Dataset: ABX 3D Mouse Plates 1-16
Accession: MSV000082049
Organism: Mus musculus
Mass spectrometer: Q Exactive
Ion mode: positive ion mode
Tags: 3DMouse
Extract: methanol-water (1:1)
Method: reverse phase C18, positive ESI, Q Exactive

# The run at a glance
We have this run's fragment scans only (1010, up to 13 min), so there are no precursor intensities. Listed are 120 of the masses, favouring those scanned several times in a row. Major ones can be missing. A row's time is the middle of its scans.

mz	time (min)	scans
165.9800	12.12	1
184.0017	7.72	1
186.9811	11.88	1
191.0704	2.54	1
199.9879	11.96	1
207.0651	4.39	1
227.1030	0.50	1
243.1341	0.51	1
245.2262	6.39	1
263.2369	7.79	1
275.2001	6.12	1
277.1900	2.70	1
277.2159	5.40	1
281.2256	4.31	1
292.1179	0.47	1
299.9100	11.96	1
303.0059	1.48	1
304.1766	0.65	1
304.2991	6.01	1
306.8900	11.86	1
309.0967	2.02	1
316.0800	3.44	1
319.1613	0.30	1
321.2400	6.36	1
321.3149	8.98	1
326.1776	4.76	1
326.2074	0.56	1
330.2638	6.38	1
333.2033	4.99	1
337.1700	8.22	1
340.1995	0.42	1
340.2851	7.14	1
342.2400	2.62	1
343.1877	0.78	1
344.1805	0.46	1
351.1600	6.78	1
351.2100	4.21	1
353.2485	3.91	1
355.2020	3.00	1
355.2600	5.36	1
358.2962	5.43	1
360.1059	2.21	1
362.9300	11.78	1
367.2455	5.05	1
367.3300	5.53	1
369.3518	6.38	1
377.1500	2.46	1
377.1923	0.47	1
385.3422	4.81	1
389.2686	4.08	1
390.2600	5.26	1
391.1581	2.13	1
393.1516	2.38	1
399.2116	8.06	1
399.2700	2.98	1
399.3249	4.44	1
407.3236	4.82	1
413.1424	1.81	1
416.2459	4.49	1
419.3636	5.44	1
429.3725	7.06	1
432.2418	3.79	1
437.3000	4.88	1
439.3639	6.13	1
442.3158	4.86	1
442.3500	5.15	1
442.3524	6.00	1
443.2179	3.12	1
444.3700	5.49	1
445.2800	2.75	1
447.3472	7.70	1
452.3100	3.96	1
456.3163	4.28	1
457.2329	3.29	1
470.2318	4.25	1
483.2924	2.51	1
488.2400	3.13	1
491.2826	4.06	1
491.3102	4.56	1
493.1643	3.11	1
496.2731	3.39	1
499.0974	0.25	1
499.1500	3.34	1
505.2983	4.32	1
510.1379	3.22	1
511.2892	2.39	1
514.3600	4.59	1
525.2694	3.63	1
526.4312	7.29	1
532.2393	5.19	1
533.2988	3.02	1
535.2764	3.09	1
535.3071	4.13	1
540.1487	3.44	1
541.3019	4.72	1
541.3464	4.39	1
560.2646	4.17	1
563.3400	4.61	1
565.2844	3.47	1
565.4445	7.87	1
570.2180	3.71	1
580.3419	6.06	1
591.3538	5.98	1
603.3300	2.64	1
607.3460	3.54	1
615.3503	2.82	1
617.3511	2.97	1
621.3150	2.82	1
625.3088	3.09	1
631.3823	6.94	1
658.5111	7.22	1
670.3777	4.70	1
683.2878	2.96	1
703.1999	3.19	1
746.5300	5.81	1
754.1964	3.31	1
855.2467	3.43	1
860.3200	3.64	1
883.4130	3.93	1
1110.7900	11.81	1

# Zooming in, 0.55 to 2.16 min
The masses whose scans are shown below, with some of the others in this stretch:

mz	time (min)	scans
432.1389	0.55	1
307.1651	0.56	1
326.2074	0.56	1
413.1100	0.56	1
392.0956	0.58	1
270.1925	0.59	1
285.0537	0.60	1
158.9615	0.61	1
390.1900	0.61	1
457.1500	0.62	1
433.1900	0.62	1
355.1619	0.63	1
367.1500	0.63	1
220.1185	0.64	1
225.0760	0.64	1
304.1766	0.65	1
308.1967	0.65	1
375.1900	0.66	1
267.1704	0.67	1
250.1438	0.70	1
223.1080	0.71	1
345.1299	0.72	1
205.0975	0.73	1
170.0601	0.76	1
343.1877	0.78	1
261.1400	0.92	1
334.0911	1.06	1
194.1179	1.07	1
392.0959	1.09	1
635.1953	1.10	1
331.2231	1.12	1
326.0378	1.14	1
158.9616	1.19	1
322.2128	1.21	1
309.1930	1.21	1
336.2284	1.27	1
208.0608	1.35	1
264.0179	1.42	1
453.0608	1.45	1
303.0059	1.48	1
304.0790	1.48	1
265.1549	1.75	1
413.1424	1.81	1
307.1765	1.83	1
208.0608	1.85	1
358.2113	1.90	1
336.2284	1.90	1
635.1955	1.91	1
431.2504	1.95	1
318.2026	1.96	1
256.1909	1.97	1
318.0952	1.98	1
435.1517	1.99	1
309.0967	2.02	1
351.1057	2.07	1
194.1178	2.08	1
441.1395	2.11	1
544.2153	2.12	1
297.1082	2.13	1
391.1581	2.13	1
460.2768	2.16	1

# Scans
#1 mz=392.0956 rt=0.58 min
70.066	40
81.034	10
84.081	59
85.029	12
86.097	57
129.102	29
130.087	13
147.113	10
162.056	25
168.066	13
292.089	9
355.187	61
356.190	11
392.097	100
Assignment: Likely formula C16H19NO9 ([M+Na]+, ion C16H19NNaO9+). This ion alone may not settle the call.
Peak formulas, by exact mass: 70.066 C4H8N+ | 81.034 C5H5O+ | 84.081 C5H10N+ | 85.029 C4H5O2+ | 86.097 C5H12N+ | 130.087 C6H12NO2+ | 162.056 C9H8NO2+ | 168.066 C8H10NO3+ | 392.097 C16H19NNaO9+ (precursor)

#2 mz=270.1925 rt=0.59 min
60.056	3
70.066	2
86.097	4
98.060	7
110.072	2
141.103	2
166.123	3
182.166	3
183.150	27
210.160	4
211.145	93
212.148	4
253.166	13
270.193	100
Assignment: Tentatively cyclo(L-Leu-Arg), CC(C)CC1NC(=O)C(CCCNC(=N)N)NC1=O or a related isomer (C12H23N5O2, [M+H]+).
Ranked candidates for C12H23N5O2 [M+H]+: 0.36 cyclo(L-Leu-Arg), CC(C)CC1NC(=O)C(CCCNC(=N)N)NC1=O | 0.08 CCC(C)C1NC(=O)C(CCCNC(=N)N)NC1=O (in silico) | 0.56 other
Peak formulas, by exact mass: 86.097 C5H12N+ | 98.060 C5H8NO+ | 183.150 C10H19N2O+ | 211.145 C11H19N2O2+ | 253.166 C12H21N4O2+ | 270.193 C12H24N5O2+ (precursor)

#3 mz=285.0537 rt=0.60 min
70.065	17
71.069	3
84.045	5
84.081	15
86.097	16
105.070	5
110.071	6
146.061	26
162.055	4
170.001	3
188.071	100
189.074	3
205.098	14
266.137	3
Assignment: Likely 3-(1H-indol-3-yl)-2-(sulfoamino)propanoic acid, O=C(O)C(Cc1c[nH]c2ccccc12)NS(=O)(=O)O (C11H12N2O5S, [M+H]+).
Ranked candidates for C11H12N2O5S [M+H]+: 0.73 3-(1H-indol-3-yl)-2-(sulfoamino)propanoic acid, O=C(O)C(Cc1c[nH]c2ccccc12)NS(=O)(=O)O | 0.27 other
Peak formulas, by exact mass: 70.065 C4H8N+ | 84.045 C4H6NO+ | 84.081 C5H10N+ | 105.070 C8H9+ | 146.061 C9H8NO+ | 188.071 C11H10NO2+ | 205.098 C11H13N2O2+

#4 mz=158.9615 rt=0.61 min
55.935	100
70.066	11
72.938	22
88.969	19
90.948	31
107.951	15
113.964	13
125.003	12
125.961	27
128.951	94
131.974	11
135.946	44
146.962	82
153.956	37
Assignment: Reads as salt cluster ion.

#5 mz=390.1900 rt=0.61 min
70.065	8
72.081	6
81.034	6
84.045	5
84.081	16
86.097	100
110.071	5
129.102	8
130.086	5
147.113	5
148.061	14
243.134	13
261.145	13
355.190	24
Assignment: Small ions: 147.113 C6H15N2O2+, 130.086 C6H12NO2+, 129.102 C6H13N2O+, 86.097 C5H12N+, 84.081 C5H10N+, 84.045 C4H6NO+, 81.034 C5H5O+, 72.081 C4H10N+, 70.065 C4H8N+. Possible markers: 86.097 (leucine or isoleucine immonium), 84.081 (lysine or pipecolate immonium).

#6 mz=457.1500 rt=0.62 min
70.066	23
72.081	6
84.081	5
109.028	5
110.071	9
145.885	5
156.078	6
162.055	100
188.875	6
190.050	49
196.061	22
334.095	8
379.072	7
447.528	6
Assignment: Small ions: 110.071 C5H8N3+, 84.081 C5H10N+, 72.081 C4H10N+, 70.066 C4H8N+. Possible markers: 70.066 (proline immonium). Tentative formulas, best first: C25H21N4O5+, score 0.10.

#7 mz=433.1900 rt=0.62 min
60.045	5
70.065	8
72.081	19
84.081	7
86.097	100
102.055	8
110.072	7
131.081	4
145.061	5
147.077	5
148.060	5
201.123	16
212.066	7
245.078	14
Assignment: Small ions: 110.072 C5H8N3+, 102.055 C4H8NO2+, 86.097 C5H12N+, 84.081 C5H10N+, 72.081 C4H10N+, 70.065 C4H8N+. Possible markers: 86.097 (leucine or isoleucine immonium).

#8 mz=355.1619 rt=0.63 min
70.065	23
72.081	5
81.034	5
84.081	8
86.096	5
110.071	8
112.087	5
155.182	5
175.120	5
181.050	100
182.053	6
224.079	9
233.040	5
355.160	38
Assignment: Best ion formula, uncertain: C15H23N4O6+. This ion alone may not settle the call.
Peak formulas, by exact mass: 70.065 C4H8N+ | 72.081 C4H10N+ | 81.034 C5H5O+ | 84.081 C5H10N+ | 86.096 C5H12N+ | 110.071 C5H8N3+ | 112.087 C5H10N3+ | 175.120 C6H15N4O2+ | 181.050 C9H9O4+ | 355.160 C15H23N4O6+ (precursor)

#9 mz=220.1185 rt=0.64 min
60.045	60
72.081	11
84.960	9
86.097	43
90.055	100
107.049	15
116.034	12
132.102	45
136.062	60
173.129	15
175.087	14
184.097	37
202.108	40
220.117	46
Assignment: Tentatively pantothenic acid, CC(C)(CO)C(O)C(=O)NCCC(=O)O (C9H17NO5, [M+H]+).
Ranked candidates for C9H17NO5 [M+H]+: 0.56 pantothenic acid, CC(C)(CO)C(O)C(=O)NCCC(=O)O | 0.44 other
Peak formulas, by exact mass: 60.045 C2H6NO+ | 72.081 C4H10N+ | 86.097 C5H12N+ | 90.055 C3H8NO2+ | 107.049 C7H7O+ | 116.034 C4H6NO3+ | 132.102 C6H14NO2+ | 184.097 C9H14NO3+ | 202.108 C9H16NO4+ | 220.117 C9H18NO5+ (precursor)

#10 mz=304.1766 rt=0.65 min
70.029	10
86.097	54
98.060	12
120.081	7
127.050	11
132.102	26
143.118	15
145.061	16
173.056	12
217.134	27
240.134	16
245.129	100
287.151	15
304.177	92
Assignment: [M+H]+ of C15H21N5O2; probably N=C(N)NCCCC1NC(=O)C(Cc2ccccc2)NC1=O or a near isomer. Likely class: Carboxylic acids and derivatives.
Peak formulas, by exact mass: 70.029 C3H4NO+ | 86.097 C5H12N+ | 98.060 C5H8NO+ | 120.081 C8H10N+ | 127.050 C5H7N2O2+ | 132.102 C6H14NO2+ | 143.118 C7H15N2O+ | 217.134 C13H17N2O+ | 245.129 C14H17N2O2+ | 287.151 C15H19N4O2+ | 304.177 C15H22N5O2+ (precursor)

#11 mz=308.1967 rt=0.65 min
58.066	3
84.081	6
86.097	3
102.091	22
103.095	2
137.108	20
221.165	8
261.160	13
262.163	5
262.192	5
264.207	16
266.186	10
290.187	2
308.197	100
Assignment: Likely formula C16H25N3O3 ([M+H]+, ion C16H26N3O3+). This scan alone may not settle the call.
Peak formulas, by exact mass: 58.066 C3H8N+ | 84.081 C5H10N+ | 86.097 C5H12N+ | 102.091 C5H12NO+ | 137.108 C8H13N2+ | 221.165 C13H21N2O+ | 261.160 C15H21N2O2+ | 262.192 C15H24N3O+ | 264.207 C15H26N3O+ | 266.186 C14H24N3O2+ | 290.187 C16H24N3O2+ | 308.197 C16H26N3O3+ (precursor)

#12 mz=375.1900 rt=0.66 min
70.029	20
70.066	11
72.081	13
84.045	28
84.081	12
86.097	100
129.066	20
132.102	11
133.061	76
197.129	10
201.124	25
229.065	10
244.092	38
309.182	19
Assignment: Small ions: 132.102 C6H14NO2+, 129.066 C5H9N2O2+, 86.097 C5H12N+, 84.081 C5H10N+, 84.045 C4H6NO+, 72.081 C4H10N+, 70.066 C4H8N+, 70.029 C3H4NO+. Possible markers: 86.097 (leucine or isoleucine immonium), 84.045 (glutamate or glutamine fragment).

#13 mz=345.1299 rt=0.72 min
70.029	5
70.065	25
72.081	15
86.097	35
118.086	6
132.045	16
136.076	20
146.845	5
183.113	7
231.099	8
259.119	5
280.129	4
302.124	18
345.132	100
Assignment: Losses from the precursor: HNCO to 302.124. Tentative formulas, best first: C14H21N2O8+, score 0.57; C15H25N2O3S2+, score 0.27. The first would be C14H20N2O8 as [M+H]+. If C14H21N2O8+: assigned product ions: 302.124 C13H20NO7+, 259.119 C12H19O6+, 231.099 C9H15N2O5+, 183.113 C9H15N2O2+, 136.076 C8H10NO+, 132.045 C8H6NO+, 118.086 C5H12NO2+, 86.097 C5H12N+, 72.081 C4H10N+, 70.065 C4H8N+, 70.029 C3H4NO+.

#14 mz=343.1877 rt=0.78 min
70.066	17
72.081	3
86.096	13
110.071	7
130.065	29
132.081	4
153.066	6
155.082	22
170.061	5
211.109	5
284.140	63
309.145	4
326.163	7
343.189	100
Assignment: Tentatively NC(N)=NCCCC1NC(=O)C(Cc2c[nH]c3ccccc23)NC1=O or a related isomer (C17H22N6O2, [M+H]+). Likely class: Indoles and derivatives.
Peak formulas, by exact mass: 70.066 C4H8N+ | 72.081 C4H10N+ | 86.096 C5H12N+ | 110.071 C5H8N3+ | 130.065 C9H8N+ | 132.081 C9H10N+ | 153.066 C7H9N2O2+ | 155.082 C7H11N2O2+ | 170.061 C11H8NO+ | 284.140 C16H18N3O2+ | 309.145 C16H17N6O+ | 343.189 C17H23N6O2+ (precursor)

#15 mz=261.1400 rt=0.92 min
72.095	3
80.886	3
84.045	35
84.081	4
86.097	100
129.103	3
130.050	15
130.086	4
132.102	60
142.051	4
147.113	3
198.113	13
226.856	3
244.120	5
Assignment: Small ions: 86.097 C5H12N+, 84.045 C4H6NO+. Possible markers: 86.097 (leucine or isoleucine immonium), 84.045 (glutamate or glutamine fragment).

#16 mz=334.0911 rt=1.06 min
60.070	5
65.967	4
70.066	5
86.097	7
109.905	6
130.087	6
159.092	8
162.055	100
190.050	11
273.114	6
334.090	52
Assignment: Small ions: 159.092 C10H11N2+, 130.087 C6H12NO2+, 86.097 C5H12N+. Tentative formulas, best first: C10H17N5O6P+, score 0.20; C16H16NO7+, score 0.17.

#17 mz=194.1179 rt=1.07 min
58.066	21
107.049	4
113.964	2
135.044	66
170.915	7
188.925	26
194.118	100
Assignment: Tentatively (4-carboxyphenyl)methyl-trimethylazanium, C[N+](C)(C)Cc1ccc(C(=O)O)cc1 or a related isomer (C11H16NO2, [M]+).
Ranked candidates for C11H16NO2 [M]+: 0.43 (4-carboxyphenyl)methyl-trimethylazanium, C[N+](C)(C)Cc1ccc(C(=O)O)cc1 | 0.03 (3-carboxyphenyl)methyl-trimethylazanium, C[N+](C)(C)Cc1cccc(C(=O)O)c1 | 0.54 other
Peak formulas, by exact mass: 58.066 C3H8N+ | 107.049 C7H7O+ | 135.044 C8H7O2+ | 194.118 C11H16NO2+ (precursor)

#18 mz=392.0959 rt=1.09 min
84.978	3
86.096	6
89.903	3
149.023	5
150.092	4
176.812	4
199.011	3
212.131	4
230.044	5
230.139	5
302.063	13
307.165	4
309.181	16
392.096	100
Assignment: Composition C16H19NNaO9+; not identified further. This ion alone may not settle the call.

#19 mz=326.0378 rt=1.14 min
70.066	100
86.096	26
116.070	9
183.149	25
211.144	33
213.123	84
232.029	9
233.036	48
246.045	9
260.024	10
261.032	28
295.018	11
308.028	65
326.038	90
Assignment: Tentatively Urothion, CSc1c(C(O)CO)sc2nc3nc(N)[nH]c(=O)c3nc12 (C11H11N5O3S2, [M+H]+).
Ranked candidates for C11H11N5O3S2 [M+H]+: 0.70 Urothion, CSc1c(C(O)CO)sc2nc3nc(N)[nH]c(=O)c3nc12 | 0.30 other
Peak formulas, by exact mass: 70.066 C4H8N+ | 232.029 C9H6N5OS+ | 233.036 C9H7N5OS+• | 246.045 C10H8N5OS+ | 260.024 C10H6N5O2S+ | 261.032 C10H7N5O2S+• | 308.028 C11H10N5O2S2+ | 326.038 C11H12N5O3S2+ (precursor)

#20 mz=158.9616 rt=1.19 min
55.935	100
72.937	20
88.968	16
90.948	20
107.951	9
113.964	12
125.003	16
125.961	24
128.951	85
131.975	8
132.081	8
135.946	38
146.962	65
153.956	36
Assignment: Reads as salt cluster ion.

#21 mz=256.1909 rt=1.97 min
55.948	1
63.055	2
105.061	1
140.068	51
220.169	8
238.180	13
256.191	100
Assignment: Best ion formula, uncertain: C14H26NO3+.

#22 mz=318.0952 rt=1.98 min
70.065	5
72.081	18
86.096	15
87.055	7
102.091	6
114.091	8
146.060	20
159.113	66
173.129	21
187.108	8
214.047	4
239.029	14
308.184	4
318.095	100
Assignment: Small ions: 173.129 C8H17N2O2+, 159.113 C7H15N2O2+, 114.091 C6H12NO+, 102.091 C5H12NO+, 87.055 C3H7N2O+, 86.096 C5H12N+, 72.081 C4H10N+, 70.065 C4H8N+. Possible markers: 86.096 (leucine or isoleucine immonium).

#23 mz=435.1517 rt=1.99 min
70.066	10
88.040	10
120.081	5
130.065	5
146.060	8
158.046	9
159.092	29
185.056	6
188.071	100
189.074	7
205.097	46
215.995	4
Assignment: [M+H]+ of C19H22N4O8; probably NC(CC(=O)O)C(=O)NC(CC(=O)O)C(=O)NC(Cc1c[nH]c2ccccc12)C(=O)O or a near isomer.
Peak formulas, by exact mass: 70.066 C4H8N+ | 88.040 C3H6NO2+ | 120.081 C8H10N+ | 130.065 C9H8N+ | 146.060 C9H8NO+ | 158.046 C6H8NO4+ | 159.092 C10H11N2+ | 185.056 C7H9N2O4+ | 188.071 C11H10NO2+ | 205.097 C11H13N2O2+

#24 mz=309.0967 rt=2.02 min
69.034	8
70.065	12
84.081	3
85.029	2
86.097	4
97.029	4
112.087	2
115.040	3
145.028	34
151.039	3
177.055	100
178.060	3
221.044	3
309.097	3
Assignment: Losses from the precursor: C5H8O4 to 177.055. Small ions: 70.065 C4H8N+, 69.034 C4H5O+.

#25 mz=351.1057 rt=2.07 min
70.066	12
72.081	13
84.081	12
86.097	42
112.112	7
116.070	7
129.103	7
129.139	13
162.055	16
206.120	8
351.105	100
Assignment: Small ions: 129.139 C7H17N2+, 129.103 C6H13N2O+, 116.070 C5H10NO2+, 112.112 C7H14N+, 86.097 C5H12N+, 84.081 C5H10N+, 72.081 C4H10N+, 70.066 C4H8N+. Possible markers: 86.097 (leucine or isoleucine immonium), 84.081 (lysine or pipecolate immonium), 70.066 (proline immonium).

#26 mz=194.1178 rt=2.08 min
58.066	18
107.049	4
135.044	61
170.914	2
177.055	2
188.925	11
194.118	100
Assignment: Tentatively (4-carboxyphenyl)methyl-trimethylazanium, C[N+](C)(C)Cc1ccc(C(=O)O)cc1 (C11H16NO2, [M]+).
Ranked candidates for C11H16NO2 [M]+: 0.56 (4-carboxyphenyl)methyl-trimethylazanium, C[N+](C)(C)Cc1ccc(C(=O)O)cc1 | 0.06 (3-carboxyphenyl)methyl-trimethylazanium, C[N+](C)(C)Cc1cccc(C(=O)O)c1 | 0.38 other
Peak formulas, by exact mass: 58.066 C3H8N+ | 107.049 C7H7O+ | 135.044 C8H7O2+ | 194.118 C11H16NO2+ (precursor)

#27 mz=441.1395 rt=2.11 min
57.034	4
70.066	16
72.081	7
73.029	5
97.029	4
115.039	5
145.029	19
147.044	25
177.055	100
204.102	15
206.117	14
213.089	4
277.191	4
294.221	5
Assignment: Small ions: 73.029 C3H5O2+, 72.081 C4H10N+, 70.066 C4H8N+. Possible markers: 70.066 (proline immonium). Tentative formulas, best first: C17H27N2NaO8P+, score 0.46.

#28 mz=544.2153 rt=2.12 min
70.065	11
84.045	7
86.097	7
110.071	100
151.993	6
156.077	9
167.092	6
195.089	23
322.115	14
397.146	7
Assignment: Best ion formula, uncertain: C22H36KN5NaO7+. This ion alone may not settle the call.
Peak formulas, by exact mass: 70.065 C4H8N+ | 84.045 C4H6NO+ | 86.097 C5H12N+ | 110.071 C5H8N3+ | 156.077 C6H10N3O2+ | 322.115 C11H22KN3NaO4+ | 397.146 C13H27KN4NaO6+

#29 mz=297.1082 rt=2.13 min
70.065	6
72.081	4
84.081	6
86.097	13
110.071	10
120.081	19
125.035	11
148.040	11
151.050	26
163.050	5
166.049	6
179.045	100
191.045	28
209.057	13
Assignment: Best ion formula, uncertain: C13H17N2O6+.
Peak formulas, by exact mass: 70.065 C4H8N+ | 72.081 C4H10N+ | 84.081 C5H10N+ | 86.097 C5H12N+ | 120.081 C8H10N+ | 125.035 C5H5N2O2+ | 148.040 C8H6NO2+ | 151.050 C7H7N2O2+ | 163.050 C8H7N2O2+ | 166.049 C8H8NO3+ | 179.045 C8H7N2O3+ | 191.045 C9H7N2O3+ | 209.057 C9H9N2O4+

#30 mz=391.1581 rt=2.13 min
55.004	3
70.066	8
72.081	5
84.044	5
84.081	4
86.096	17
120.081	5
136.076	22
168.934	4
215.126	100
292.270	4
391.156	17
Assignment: Losses from the precursor: C6H8O6 to 215.126. Small ions: 136.076 C8H10NO+, 120.081 C8H10N+, 86.096 C5H12N+, 70.066 C4H8N+. Possible markers: 136.076 (tyrosine immonium), 86.096 (leucine or isoleucine immonium).

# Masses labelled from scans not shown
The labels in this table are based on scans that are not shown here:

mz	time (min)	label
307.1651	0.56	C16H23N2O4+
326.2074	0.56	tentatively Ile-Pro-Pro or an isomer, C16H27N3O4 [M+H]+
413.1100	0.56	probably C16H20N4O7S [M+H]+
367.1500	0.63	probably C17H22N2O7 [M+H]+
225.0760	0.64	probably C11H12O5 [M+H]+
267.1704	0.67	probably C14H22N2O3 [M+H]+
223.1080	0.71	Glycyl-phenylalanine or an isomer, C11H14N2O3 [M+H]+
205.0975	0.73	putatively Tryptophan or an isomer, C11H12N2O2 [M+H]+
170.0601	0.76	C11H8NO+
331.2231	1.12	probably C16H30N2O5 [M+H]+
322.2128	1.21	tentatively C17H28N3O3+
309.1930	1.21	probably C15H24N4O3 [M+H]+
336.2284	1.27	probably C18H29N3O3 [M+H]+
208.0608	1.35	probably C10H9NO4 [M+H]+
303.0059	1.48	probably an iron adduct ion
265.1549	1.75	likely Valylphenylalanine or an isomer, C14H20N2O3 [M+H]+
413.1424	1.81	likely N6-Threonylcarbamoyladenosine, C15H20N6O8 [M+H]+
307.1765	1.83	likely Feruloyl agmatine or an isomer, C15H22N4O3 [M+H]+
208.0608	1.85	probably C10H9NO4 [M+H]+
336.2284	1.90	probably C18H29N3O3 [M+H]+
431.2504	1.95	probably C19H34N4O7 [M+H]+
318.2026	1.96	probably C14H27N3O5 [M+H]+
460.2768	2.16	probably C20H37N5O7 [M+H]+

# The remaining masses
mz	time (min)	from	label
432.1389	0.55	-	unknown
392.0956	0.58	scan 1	probably C16H19NO9 [M+Na]+
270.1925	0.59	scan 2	tentatively cyclo(L-Leu-Arg) or an isomer, C12H23N5O2 [M+H]+
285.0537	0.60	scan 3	likely 3-(1H-indol-3-yl)-2-(sulfoamino)propanoic acid, C11H12N2O5S [M+H]+
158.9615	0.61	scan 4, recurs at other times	probably a salt cluster ion (perhaps background, or a peak's tail)
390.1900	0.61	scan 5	unknown
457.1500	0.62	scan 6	unknown
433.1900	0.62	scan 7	unknown
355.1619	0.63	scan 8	tentatively C15H23N4O6+
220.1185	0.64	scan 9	tentatively pantothenic acid, C9H17NO5 [M+H]+
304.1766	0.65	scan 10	likely N=C(N)NCCCC1NC(=O)C(Cc2ccccc2)NC1=O or an isomer, C15H21N5O2 [M+H]+
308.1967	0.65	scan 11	probably C16H25N3O3 [M+H]+
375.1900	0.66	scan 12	unknown
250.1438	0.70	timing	probably [M+H-NH3]+ of the molecule that gives 267.1704 (C14H22N2O3)
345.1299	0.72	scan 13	unknown
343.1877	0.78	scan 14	tentatively NC(N)=NCCCC1NC(=O)C(Cc2c[nH]c3ccccc23)NC1=O or an isomer, C17H22N6O2 [M+H]+
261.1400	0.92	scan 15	unknown
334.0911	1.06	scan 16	unknown
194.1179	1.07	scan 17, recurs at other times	tentatively (4-carboxyphenyl)methyl-trimethylazanium or an isomer, C11H16NO2 [M]+, usually a lab contaminant (perhaps background, or a peak's tail)
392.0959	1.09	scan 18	probably C16H19NNaO9+
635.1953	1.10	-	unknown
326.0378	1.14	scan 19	tentatively Urothion, C11H11N5O3S2 [M+H]+
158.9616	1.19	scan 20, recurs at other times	probably a salt cluster ion (perhaps background, or a peak's tail)
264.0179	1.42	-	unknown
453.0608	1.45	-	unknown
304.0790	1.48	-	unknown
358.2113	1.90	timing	probably [M+Na]+ of the molecule that gives 336.2284 (C18H29N3O3)
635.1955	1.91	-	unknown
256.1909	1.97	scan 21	tentatively C14H26NO3+
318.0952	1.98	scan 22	unknown
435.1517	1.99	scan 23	likely NC(CC(=O)O)C(=O)NC(CC(=O)O)C(=O)NC(Cc1c[nH]c2ccccc12)C(=O)O or an isomer, C19H22N4O8 [M+H]+
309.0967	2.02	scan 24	unknown
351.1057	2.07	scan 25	unknown
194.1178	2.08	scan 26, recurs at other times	tentatively (4-carboxyphenyl)methyl-trimethylazanium, C11H16NO2 [M]+, usually a lab contaminant (perhaps background, or a peak's tail)
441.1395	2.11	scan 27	unknown
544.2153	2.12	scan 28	tentatively C22H36KN5NaO7+
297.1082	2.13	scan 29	tentatively C13H17N2O6+
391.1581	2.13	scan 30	unknown

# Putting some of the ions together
- At 0.67 min, 2 masses probably come from one molecule, C14H22N2O3: 267.1704 [M+H]+ and 250.1438 [M+H-NH3]+.
- At 1.90 min, 2 masses probably come from one molecule, C18H29N3O3: 336.2284 [M+H]+ and 358.2113 [M+Na]+.